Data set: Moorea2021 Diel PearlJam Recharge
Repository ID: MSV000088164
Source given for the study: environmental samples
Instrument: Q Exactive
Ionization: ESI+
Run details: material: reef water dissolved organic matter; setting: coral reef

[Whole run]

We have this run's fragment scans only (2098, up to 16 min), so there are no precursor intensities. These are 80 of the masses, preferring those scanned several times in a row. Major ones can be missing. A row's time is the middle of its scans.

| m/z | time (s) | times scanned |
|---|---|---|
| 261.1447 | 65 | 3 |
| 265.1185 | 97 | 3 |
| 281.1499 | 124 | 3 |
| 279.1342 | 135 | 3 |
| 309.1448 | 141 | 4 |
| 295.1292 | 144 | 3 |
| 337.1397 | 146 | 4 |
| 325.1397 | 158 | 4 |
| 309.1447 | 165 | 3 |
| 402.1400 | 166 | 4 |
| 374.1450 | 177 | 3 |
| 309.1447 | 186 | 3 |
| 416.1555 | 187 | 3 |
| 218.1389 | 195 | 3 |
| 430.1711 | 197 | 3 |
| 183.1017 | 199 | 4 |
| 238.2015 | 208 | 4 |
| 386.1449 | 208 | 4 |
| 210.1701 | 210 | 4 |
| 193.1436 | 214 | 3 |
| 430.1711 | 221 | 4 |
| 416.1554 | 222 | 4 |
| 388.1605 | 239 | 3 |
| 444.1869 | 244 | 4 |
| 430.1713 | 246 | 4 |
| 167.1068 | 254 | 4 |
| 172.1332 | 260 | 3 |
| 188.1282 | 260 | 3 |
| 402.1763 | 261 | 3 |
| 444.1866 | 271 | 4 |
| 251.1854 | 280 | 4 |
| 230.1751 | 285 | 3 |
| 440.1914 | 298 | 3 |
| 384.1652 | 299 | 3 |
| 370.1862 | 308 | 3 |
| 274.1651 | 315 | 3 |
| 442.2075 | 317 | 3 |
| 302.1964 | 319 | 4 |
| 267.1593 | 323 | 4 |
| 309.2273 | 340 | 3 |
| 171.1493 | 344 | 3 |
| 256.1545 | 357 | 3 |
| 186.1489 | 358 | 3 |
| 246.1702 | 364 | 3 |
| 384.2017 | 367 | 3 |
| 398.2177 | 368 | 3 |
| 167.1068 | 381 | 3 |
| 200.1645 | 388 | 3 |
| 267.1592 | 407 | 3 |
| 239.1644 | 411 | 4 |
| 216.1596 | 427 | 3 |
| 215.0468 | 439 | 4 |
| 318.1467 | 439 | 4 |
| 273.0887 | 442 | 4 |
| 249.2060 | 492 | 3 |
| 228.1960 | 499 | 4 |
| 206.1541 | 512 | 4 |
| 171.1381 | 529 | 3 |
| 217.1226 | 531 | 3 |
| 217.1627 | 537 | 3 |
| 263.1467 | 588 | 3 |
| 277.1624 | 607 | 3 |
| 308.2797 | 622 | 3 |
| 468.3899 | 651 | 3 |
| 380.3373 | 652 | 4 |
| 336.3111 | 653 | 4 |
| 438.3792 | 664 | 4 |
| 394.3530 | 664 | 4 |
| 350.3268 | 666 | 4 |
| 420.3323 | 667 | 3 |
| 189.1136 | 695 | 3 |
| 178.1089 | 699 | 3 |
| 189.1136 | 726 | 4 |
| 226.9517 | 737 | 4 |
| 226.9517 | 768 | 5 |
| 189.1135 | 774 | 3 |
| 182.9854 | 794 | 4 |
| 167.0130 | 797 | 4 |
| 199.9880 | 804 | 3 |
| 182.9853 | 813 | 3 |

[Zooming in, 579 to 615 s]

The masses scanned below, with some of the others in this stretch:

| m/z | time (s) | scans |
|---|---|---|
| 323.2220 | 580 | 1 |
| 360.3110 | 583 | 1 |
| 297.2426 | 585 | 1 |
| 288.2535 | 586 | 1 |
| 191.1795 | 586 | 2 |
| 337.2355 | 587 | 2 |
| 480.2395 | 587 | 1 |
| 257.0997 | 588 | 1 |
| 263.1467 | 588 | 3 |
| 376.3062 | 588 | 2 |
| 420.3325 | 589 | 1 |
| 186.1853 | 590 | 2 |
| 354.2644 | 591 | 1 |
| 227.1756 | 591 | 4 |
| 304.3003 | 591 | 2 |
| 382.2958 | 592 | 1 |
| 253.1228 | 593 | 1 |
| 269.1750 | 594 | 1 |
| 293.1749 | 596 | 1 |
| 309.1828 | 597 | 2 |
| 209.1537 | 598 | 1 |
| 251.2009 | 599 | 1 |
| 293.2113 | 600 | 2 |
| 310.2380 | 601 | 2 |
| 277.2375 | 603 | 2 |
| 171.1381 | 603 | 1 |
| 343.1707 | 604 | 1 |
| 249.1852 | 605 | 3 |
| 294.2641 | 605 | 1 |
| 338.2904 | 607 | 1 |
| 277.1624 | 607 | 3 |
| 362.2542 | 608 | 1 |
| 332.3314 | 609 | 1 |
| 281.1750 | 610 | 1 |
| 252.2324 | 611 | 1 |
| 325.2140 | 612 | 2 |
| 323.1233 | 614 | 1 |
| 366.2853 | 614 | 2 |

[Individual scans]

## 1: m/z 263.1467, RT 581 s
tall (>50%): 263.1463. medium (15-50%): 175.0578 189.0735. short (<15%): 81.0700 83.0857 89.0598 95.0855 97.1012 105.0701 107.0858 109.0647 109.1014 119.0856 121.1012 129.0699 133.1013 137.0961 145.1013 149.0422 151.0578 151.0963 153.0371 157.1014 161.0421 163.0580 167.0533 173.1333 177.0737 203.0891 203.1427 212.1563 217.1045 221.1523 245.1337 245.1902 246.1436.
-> Ion C16H23OS+, likely [M+H]+ of C16H22OS; structure open.
Possible structures for C16H22OS [M+H]+ (probability):
- 0.11 CC1(C)CCCC2(C)c3ccccc3S(=O)CC12 (in silico)
- 0.89 none of these
Peak formulas, by exact mass:
- 81.0700: C6H9+
- 83.0857: C6H11+
- 95.0855: C7H11+
- 97.1012: C7H13+
- 105.0701: C8H9+
- 107.0858: C8H11+
- 109.0647: C7H9O+
- 109.1014: C8H13+
- 119.0856: C9H11+
- 121.1012: C9H13+
- 129.0699: C10H9+
- 133.1013: C10H13+
- 137.0961: C9H13O+
- 145.1013: C11H13+
- 149.0422: C9H9S+
- 151.0578: C9H11S+
- 153.0371: C8H9OS+
- 157.1014: C12H13+
- 161.0421: C10H9S+
- 163.0580: C10H11S+
- 167.0533: C9H11OS+ (loss of C7H12)
- 173.1333: C13H17+ (loss of C3H6OS)
- 175.0578: C11H11S+ (loss of C5H12O)
- 177.0737: C11H13S+ (loss of C5H10O)
- 189.0735: C12H13S+ (loss of C4H10O)
- 203.0891: C13H15S+ (loss of C3H8O)
- 203.1427: C14H19O+ (loss of C2H4S)
- 217.1045: C14H17S+ (loss of C2H6O)
- 263.1463: C16H23OS+ precursor

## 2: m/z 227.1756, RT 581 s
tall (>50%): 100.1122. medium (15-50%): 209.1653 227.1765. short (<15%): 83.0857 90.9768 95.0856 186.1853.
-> Ion formula C12H23N2O2+; adduct and structure open.
Peak formulas, by exact mass:
- 100.1122: C6H14N+
- 209.1653: C12H21N2O+ (loss of H2O)
- 227.1765: C12H23N2O2+ precursor

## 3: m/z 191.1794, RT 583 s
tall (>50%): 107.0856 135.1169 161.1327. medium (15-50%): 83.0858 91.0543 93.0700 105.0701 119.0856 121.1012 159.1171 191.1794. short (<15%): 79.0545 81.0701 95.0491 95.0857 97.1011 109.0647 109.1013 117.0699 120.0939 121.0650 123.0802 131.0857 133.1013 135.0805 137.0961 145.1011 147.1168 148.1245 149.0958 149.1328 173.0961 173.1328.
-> Ion formula C14H23+; adduct and structure open. Possibly formed in the source.
Peak formulas, by exact mass:
- 79.0545: C6H7+
- 83.0858: C6H11+
- 91.0543: C7H7+
- 93.0700: C7H9+ (loss of C7H14)
- 95.0857: C7H11+ (loss of C7H12)
- 105.0701: C8H9+ (loss of C6H14)
- 107.0856: C8H11+ (loss of C6H12)
- 109.1013: C8H13+ (loss of C6H10)
- 119.0856: C9H11+ (loss of C5H12)
- 121.1012: C9H13+ (loss of C5H10)
- 133.1013: C10H13+ (loss of C4H10)
- 135.1169: C10H15+ (loss of C4H8)
- 149.1328: C11H17+ (loss of C3H6)
- 161.1327: C12H17+ (loss of C2H6)
- 191.1794: C14H23+ precursor

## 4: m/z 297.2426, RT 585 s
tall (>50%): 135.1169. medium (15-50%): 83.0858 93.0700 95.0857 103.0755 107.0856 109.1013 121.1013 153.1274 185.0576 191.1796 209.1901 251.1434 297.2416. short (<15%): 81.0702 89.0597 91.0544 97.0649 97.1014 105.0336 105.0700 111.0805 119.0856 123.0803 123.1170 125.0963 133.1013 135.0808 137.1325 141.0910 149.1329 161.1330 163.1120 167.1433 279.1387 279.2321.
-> Ion formula C18H33O3+; adduct and structure open.
Peak formulas, by exact mass:
- 81.0702: C6H9+
- 83.0858: C6H11+
- 91.0544: C7H7+
- 93.0700: C7H9+
- 95.0857: C7H11+
- 97.0649: C6H9O+
- 97.1014: C7H13+
- 103.0755: C5H11O2+
- 105.0336: C7H5O+
- 105.0700: C8H9+
- 107.0856: C8H11+
- 109.1013: C8H13+
- 111.0805: C7H11O+
- 119.0856: C9H11+
- 121.1013: C9H13+
- 123.0803: C8H11O+
- 123.1170: C9H15+
- 125.0963: C8H13O+
- 133.1013: C10H13+
- 135.0808: C9H11O+
- 135.1169: C10H15+
- 137.1325: C10H17+
- 141.0910: C8H13O2+
- 149.1329: C11H17+
- 153.1274: C10H17O+
- 161.1330: C12H17+
- 163.1120: C11H15O+
- 167.1433: C11H19O+
- 191.1796: C14H23+
- 209.1901: C14H25O+ (loss of C4H8O2)
- 279.2321: C18H31O2+ (loss of H2O)
- 297.2416: C18H33O3+ precursor

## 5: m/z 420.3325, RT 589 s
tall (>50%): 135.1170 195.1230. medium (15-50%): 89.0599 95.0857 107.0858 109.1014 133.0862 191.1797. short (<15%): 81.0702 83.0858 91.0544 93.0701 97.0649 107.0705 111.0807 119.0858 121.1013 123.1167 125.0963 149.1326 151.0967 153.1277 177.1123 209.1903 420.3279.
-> Ion C22H46NO6+, likely [M+NH4]+ of C22H42O6; structure open.
Peak formulas, by exact mass:
- 83.0858: C6H11+
- 93.0701: C7H9+
- 95.0857: C7H11+
- 97.0649: C6H9O+
- 107.0858: C8H11+
- 109.1014: C8H13+
- 121.1013: C9H13+
- 125.0963: C8H13O+
- 135.1170: C10H15+
- 149.1326: C11H17+
- 151.0967: C6H15O4+
- 153.1277: C10H17O+
- 191.1797: C14H23+
- 195.1230: C8H19O5+
- 209.1903: C14H25O+
- 420.3279: C22H46NO6+ precursor

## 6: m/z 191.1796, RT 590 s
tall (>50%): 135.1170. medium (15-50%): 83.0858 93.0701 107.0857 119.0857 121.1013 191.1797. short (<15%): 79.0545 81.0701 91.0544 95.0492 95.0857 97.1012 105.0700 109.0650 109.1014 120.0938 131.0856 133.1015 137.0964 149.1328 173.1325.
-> Ion formula C14H23+; adduct and structure open.
Peak formulas, by exact mass:
- 79.0545: C6H7+
- 83.0858: C6H11+
- 91.0544: C7H7+
- 93.0701: C7H9+ (loss of C7H14)
- 95.0857: C7H11+ (loss of C7H12)
- 105.0700: C8H9+ (loss of C6H14)
- 107.0857: C8H11+ (loss of C6H12)
- 109.1014: C8H13+ (loss of C6H10)
- 119.0857: C9H11+ (loss of C5H12)
- 121.1013: C9H13+ (loss of C5H10)
- 133.1015: C10H13+ (loss of C4H10)
- 135.1170: C10H15+ (loss of C4H8)
- 149.1328: C11H17+ (loss of C3H6)
- 191.1797: C14H23+ precursor

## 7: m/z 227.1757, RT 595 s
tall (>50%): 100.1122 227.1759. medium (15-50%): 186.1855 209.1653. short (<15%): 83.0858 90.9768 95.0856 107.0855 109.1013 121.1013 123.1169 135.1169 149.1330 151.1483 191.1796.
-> Ion formula C12H23N2O2+; adduct and structure open.
Peak formulas, by exact mass:
- 83.0858: C6H11+
- 95.0856: C7H11+
- 100.1122: C6H14N+
- 109.1013: C8H13+
- 209.1653: C12H21N2O+ (loss of H2O)
- 227.1759: C12H23N2O2+ precursor

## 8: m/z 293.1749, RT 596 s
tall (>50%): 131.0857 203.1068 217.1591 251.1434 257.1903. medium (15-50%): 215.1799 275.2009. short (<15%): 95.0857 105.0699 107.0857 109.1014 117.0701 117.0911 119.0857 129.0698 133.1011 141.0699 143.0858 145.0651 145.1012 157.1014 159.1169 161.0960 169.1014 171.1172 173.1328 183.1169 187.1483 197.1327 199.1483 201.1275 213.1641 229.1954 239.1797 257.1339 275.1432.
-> Ion C17H25O4+, likely [M+H]+ of C17H24O4; structure open.
Peak formulas, by exact mass:
- 95.0857: C7H11+
- 105.0699: C8H9+
- 107.0857: C8H11+
- 109.1014: C8H13+
- 117.0701: C9H9+
- 117.0911: C6H13O2+
- 119.0857: C9H11+
- 129.0698: C10H9+
- 131.0857: C10H11+
- 133.1011: C10H13+
- 141.0699: C11H9+
- 143.0858: C11H11+
- 145.0651: C10H9O+
- 145.1012: C11H13+
- 157.1014: C12H13+
- 159.1169: C12H15+
- 171.1172: C13H15+
- 173.1328: C13H17+
- 183.1169: C14H15+
- 187.1483: C14H19+
- 197.1327: C15H17+
- 199.1483: C15H19+ (loss of C2H6O4)
- 201.1275: C14H17O+ (loss of C3H8O3)
- 203.1068: C13H15O2+ (loss of C4H10O2)
- 213.1641: C16H21+ (loss of CH4O4)
- 215.1799: C16H23+ (loss of CH2O4)
- 217.1591: C15H21O+ (loss of C2H4O3)

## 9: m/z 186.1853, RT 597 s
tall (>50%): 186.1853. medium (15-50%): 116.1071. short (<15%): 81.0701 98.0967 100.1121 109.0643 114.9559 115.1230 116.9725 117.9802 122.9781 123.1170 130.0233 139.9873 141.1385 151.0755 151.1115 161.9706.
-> Ion C11H24NO+, likely [M+H]+ of C11H23NO; structure open.
Possible structures for C11H23NO [M+H]+ (probability):
- 0.11 4-methyl-N-(2-methylbutyl)pentanamide, CCC(C)CNC(=O)CCC(C)C
- 0.89 none of these
Peak formulas, by exact mass:
- 81.0701: C6H9+
- 98.0967: C6H12N+ (loss of C5H12O)
- 100.1121: C6H14N+ (loss of C5H10O)
- 116.1071: C6H14NO+ (loss of C5H10)
- 123.1170: C9H15+
- 186.1853: C11H24NO+ precursor

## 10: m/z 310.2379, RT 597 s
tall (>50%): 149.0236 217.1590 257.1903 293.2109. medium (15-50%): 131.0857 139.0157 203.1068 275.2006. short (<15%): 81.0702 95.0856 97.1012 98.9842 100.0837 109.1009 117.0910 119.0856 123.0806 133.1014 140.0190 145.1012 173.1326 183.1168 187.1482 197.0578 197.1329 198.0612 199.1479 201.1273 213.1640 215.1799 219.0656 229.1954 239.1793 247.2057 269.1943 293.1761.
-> Ion formula C18H32NO3+; adduct and structure open.
Peak formulas, by exact mass:
- 81.0702: C6H9+
- 109.1009: C8H13+
- 117.0910: C6H13O2+
- 119.0856: C9H11+
- 131.0857: C10H11+
- 133.1014: C10H13+
- 145.1012: C11H13+
- 197.1329: C15H17+
- 199.1479: C15H19+
- 215.1799: C16H23+
- 217.1590: C15H21O+
- 229.1954: C17H25+
- 239.1793: C18H23+
- 257.1903: C18H25O+ (loss of 2 H2O + NH3)
- 275.2006: C18H27O2+ (loss of H2O + NH3)
- 293.2109: C18H29O3+ (loss of NH3)

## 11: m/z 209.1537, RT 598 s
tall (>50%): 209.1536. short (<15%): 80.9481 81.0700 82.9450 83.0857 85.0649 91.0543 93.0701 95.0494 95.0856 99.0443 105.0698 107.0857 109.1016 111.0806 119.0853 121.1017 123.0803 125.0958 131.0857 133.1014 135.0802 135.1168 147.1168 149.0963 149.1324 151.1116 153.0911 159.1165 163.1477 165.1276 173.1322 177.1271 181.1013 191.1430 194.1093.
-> Ion formula C13H21O2+; adduct and structure open.
Peak formulas, by exact mass:
- 81.0700: C6H9+
- 83.0857: C6H11+
- 85.0649: C5H9O+
- 91.0543: C7H7+
- 93.0701: C7H9+
- 95.0494: C6H7O+
- 95.0856: C7H11+
- 99.0443: C5H7O2+
- 105.0698: C8H9+
- 107.0857: C8H11+
- 109.1016: C8H13+
- 111.0806: C7H11O+ (loss of C6H10O)
- 119.0853: C9H11+ (loss of C4H10O2)
- 121.1017: C9H13+ (loss of C4H8O2)
- 123.0803: C8H11O+ (loss of C5H10O)
- 125.0958: C8H13O+ (loss of C5H8O)
- 131.0857: C10H11+
- 133.1014: C10H13+ (loss of C3H8O2)
- 135.0802: C9H11O+ (loss of C4H10O)
- 135.1168: C10H15+ (loss of C3H6O2)
- 147.1168: C11H15+ (loss of C2H6O2)
- 149.0963: C10H13O+ (loss of C3H8O)
- 149.1324: C11H17+ (loss of C2H4O2)
- 151.1116: C10H15O+ (loss of C3H6O)
- 153.0911: C9H13O2+ (loss of C4H8)
- 159.1165: C12H15+
- 163.1477: C12H19+ (loss of CH2O2)
- 165.1276: C11H17O+ (loss of C2H4O)
- 173.1322: C13H17+ (loss of 2 H2O)
- 177.1271: C12H17O+ (loss of CH4O)
- 191.1430: C13H19O+ (loss of H2O)
- 209.1536: C13H21O2+ precursor

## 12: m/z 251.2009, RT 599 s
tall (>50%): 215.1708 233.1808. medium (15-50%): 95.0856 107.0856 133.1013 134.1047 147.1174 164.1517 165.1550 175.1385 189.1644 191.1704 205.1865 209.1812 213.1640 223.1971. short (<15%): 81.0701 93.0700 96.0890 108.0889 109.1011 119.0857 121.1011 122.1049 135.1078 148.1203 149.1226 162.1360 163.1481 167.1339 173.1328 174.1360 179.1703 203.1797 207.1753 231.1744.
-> Small ions: 163.1481 C12H19+, 147.1174 C11H15+, 133.1013 C10H13+, 121.1011 C9H13+, 119.0857 C9H11+, 109.1011 C8H13+, 107.0856 C8H11+, 95.0856 C7H11+, 93.0700 C7H9+, 81.0701 C6H9+.

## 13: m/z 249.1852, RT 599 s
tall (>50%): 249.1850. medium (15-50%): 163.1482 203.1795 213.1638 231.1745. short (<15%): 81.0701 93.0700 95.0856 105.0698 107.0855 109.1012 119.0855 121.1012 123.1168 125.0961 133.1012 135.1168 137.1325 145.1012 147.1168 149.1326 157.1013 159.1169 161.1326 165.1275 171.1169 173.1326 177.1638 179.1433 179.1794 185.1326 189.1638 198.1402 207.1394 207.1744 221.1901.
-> Ion C16H25O2+, likely [M+H]+ of C16H24O2; structure open.
Peak formulas, by exact mass:
- 81.0701: C6H9+
- 93.0700: C7H9+
- 95.0856: C7H11+
- 107.0855: C8H11+
- 109.1012: C8H13+
- 119.0855: C9H11+
- 121.1012: C9H13+
- 123.1168: C9H15+
- 125.0961: C8H13O+
- 133.1012: C10H13+
- 135.1168: C10H15+
- 145.1012: C11H13+
- 147.1168: C11H15+
- 149.1326: C11H17+
- 159.1169: C12H15+ (loss of C4H10O2)
- 161.1326: C12H17+ (loss of C4H8O2)
- 163.1482: C12H19+ (loss of C4H6O2)
- 165.1275: C11H17O+ (loss of C5H8O)
- 171.1169: C13H15+
- 173.1326: C13H17+ (loss of C3H8O2)
- 177.1638: C13H21+ (loss of C3H4O2)
- 179.1433: C12H19O+ (loss of C4H6O)
- 185.1326: C14H17+
- 189.1638: C14H21+ (loss of C2H4O2)
- 203.1795: C15H23+ (loss of CH2O2)
- 207.1744: C14H23O+ (loss of C2H2O)
- 213.1638: C16H21+ (loss of 2 H2O)
- 221.1901: C15H25O+ (loss of CO)
- 231.1745: C16H23O+ (loss of H2O)
- 249.1850: C16H25O2+ precursor

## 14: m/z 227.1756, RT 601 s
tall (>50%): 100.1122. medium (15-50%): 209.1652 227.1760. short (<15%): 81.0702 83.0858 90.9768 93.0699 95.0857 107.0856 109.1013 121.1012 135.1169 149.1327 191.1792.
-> Ion formula C12H23N2O2+; adduct and structure open.
Peak formulas, by exact mass:
- 81.0702: C6H9+
- 83.0858: C6H11+
- 95.0857: C7H11+
- 100.1122: C6H14N+
- 109.1013: C8H13+
- 135.1169: C10H15+ (loss of C2H8N2O2)
- 209.1652: C12H21N2O+ (loss of H2O)
- 227.1760: C12H23N2O2+ precursor

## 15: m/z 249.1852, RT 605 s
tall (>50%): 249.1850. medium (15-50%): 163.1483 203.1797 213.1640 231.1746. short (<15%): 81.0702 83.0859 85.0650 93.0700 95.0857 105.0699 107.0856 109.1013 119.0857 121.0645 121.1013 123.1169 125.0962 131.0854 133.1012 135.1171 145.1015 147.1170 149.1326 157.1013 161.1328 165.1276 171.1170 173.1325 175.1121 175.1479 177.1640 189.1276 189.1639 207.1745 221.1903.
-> Ion formula C16H25O2+; adduct and structure open.
Peak formulas, by exact mass:
- 81.0702: C6H9+
- 83.0859: C6H11+
- 85.0650: C5H9O+
- 93.0700: C7H9+
- 95.0857: C7H11+
- 105.0699: C8H9+
- 107.0856: C8H11+
- 109.1013: C8H13+
- 119.0857: C9H11+
- 121.0645: C8H9O+
- 121.1013: C9H13+
- 123.1169: C9H15+
- 125.0962: C8H13O+
- 131.0854: C10H11+
- 133.1012: C10H13+
- 135.1171: C10H15+
- 145.1015: C11H13+
- 147.1170: C11H15+
- 149.1326: C11H17+
- 161.1328: C12H17+ (loss of C4H8O2)
- 163.1483: C12H19+ (loss of C4H6O2)
- 165.1276: C11H17O+ (loss of C5H8O)
- 171.1170: C13H15+
- 173.1325: C13H17+ (loss of C3H8O2)
- 175.1121: C12H15O+ (loss of C4H10O)
- 175.1479: C13H19+ (loss of C3H6O2)
- 177.1640: C13H21+ (loss of C3H4O2)
- 189.1276: C13H17O+ (loss of C3H8O)
- 189.1639: C14H21+ (loss of C2H4O2)
- 203.1797: C15H23+ (loss of CH2O2)
- 207.1745: C14H23O+ (loss of C2H2O)
- 213.1640: C16H21+ (loss of 2 H2O)
- 221.1903: C15H25O+ (loss of CO)
- 231.1746: C16H23O+ (loss of H2O)
- 249.1850: C16H25O2+ precursor

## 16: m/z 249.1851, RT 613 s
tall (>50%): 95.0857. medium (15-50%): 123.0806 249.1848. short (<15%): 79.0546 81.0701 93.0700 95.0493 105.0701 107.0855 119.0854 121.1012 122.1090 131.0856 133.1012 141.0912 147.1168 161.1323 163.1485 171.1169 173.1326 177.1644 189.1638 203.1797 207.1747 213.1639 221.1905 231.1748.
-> Ion formula C16H25O2+; adduct and structure open.
Peak formulas, by exact mass:
- 79.0546: C6H7+
- 81.0701: C6H9+
- 93.0700: C7H9+
- 95.0857: C7H11+
- 123.0806: C8H11O+
- 133.1012: C10H13+
- 163.1485: C12H19+ (loss of C4H6O2)
- 189.1638: C14H21+ (loss of C2H4O2)
- 203.1797: C15H23+ (loss of CH2O2)
- 213.1639: C16H21+ (loss of 2 H2O)
- 231.1748: C16H23O+ (loss of H2O)
- 249.1848: C16H25O2+ precursor

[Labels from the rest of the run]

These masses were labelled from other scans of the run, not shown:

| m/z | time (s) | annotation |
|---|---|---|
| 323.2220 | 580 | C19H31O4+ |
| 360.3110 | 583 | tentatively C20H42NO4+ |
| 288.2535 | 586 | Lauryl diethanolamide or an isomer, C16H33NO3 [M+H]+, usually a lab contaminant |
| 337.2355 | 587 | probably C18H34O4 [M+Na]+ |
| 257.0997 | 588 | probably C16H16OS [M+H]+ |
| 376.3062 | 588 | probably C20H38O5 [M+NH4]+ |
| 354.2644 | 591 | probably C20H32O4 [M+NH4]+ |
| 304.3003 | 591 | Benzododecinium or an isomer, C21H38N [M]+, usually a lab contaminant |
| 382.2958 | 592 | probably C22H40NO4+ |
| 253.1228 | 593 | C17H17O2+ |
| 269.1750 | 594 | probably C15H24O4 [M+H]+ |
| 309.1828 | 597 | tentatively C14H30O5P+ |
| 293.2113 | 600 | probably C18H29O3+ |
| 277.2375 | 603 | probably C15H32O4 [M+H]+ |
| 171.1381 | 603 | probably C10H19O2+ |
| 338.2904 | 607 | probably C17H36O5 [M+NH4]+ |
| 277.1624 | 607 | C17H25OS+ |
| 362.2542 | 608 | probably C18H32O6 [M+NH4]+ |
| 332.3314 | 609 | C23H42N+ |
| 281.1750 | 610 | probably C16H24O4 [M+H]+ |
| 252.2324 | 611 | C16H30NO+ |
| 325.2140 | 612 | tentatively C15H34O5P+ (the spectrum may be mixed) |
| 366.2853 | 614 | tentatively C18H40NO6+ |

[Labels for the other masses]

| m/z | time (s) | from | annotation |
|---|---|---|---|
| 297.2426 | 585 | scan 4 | C18H33O3+ |
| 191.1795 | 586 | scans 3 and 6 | C14H23+ |
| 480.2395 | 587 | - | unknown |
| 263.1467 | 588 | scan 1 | probably C16H22OS [M+H]+ |
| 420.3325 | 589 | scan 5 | probably C22H42O6 [M+NH4]+ |
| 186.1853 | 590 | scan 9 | probably C11H23NO [M+H]+ |
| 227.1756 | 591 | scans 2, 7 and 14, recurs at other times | C12H23N2O2+ (perhaps background, or a peak's tail) |
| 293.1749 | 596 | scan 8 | probably C17H24O4 [M+H]+ |
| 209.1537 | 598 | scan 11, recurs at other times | C13H21O2+ (perhaps background, or a peak's tail) |
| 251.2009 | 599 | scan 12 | unknown |
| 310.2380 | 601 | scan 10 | C18H32NO3+ |
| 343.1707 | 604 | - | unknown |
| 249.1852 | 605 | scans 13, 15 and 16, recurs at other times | probably C16H24O2 [M+H]+ (perhaps background, or a peak's tail) |
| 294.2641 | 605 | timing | probably [M+NH4]+ of the molecule that gives 277.2375 (C15H32O4) |
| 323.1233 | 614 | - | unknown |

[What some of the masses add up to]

- At 603 s, 2 masses probably come from one molecule, C15H32O4: 277.2375 [M+H]+ and 294.2641 [M+NH4]+.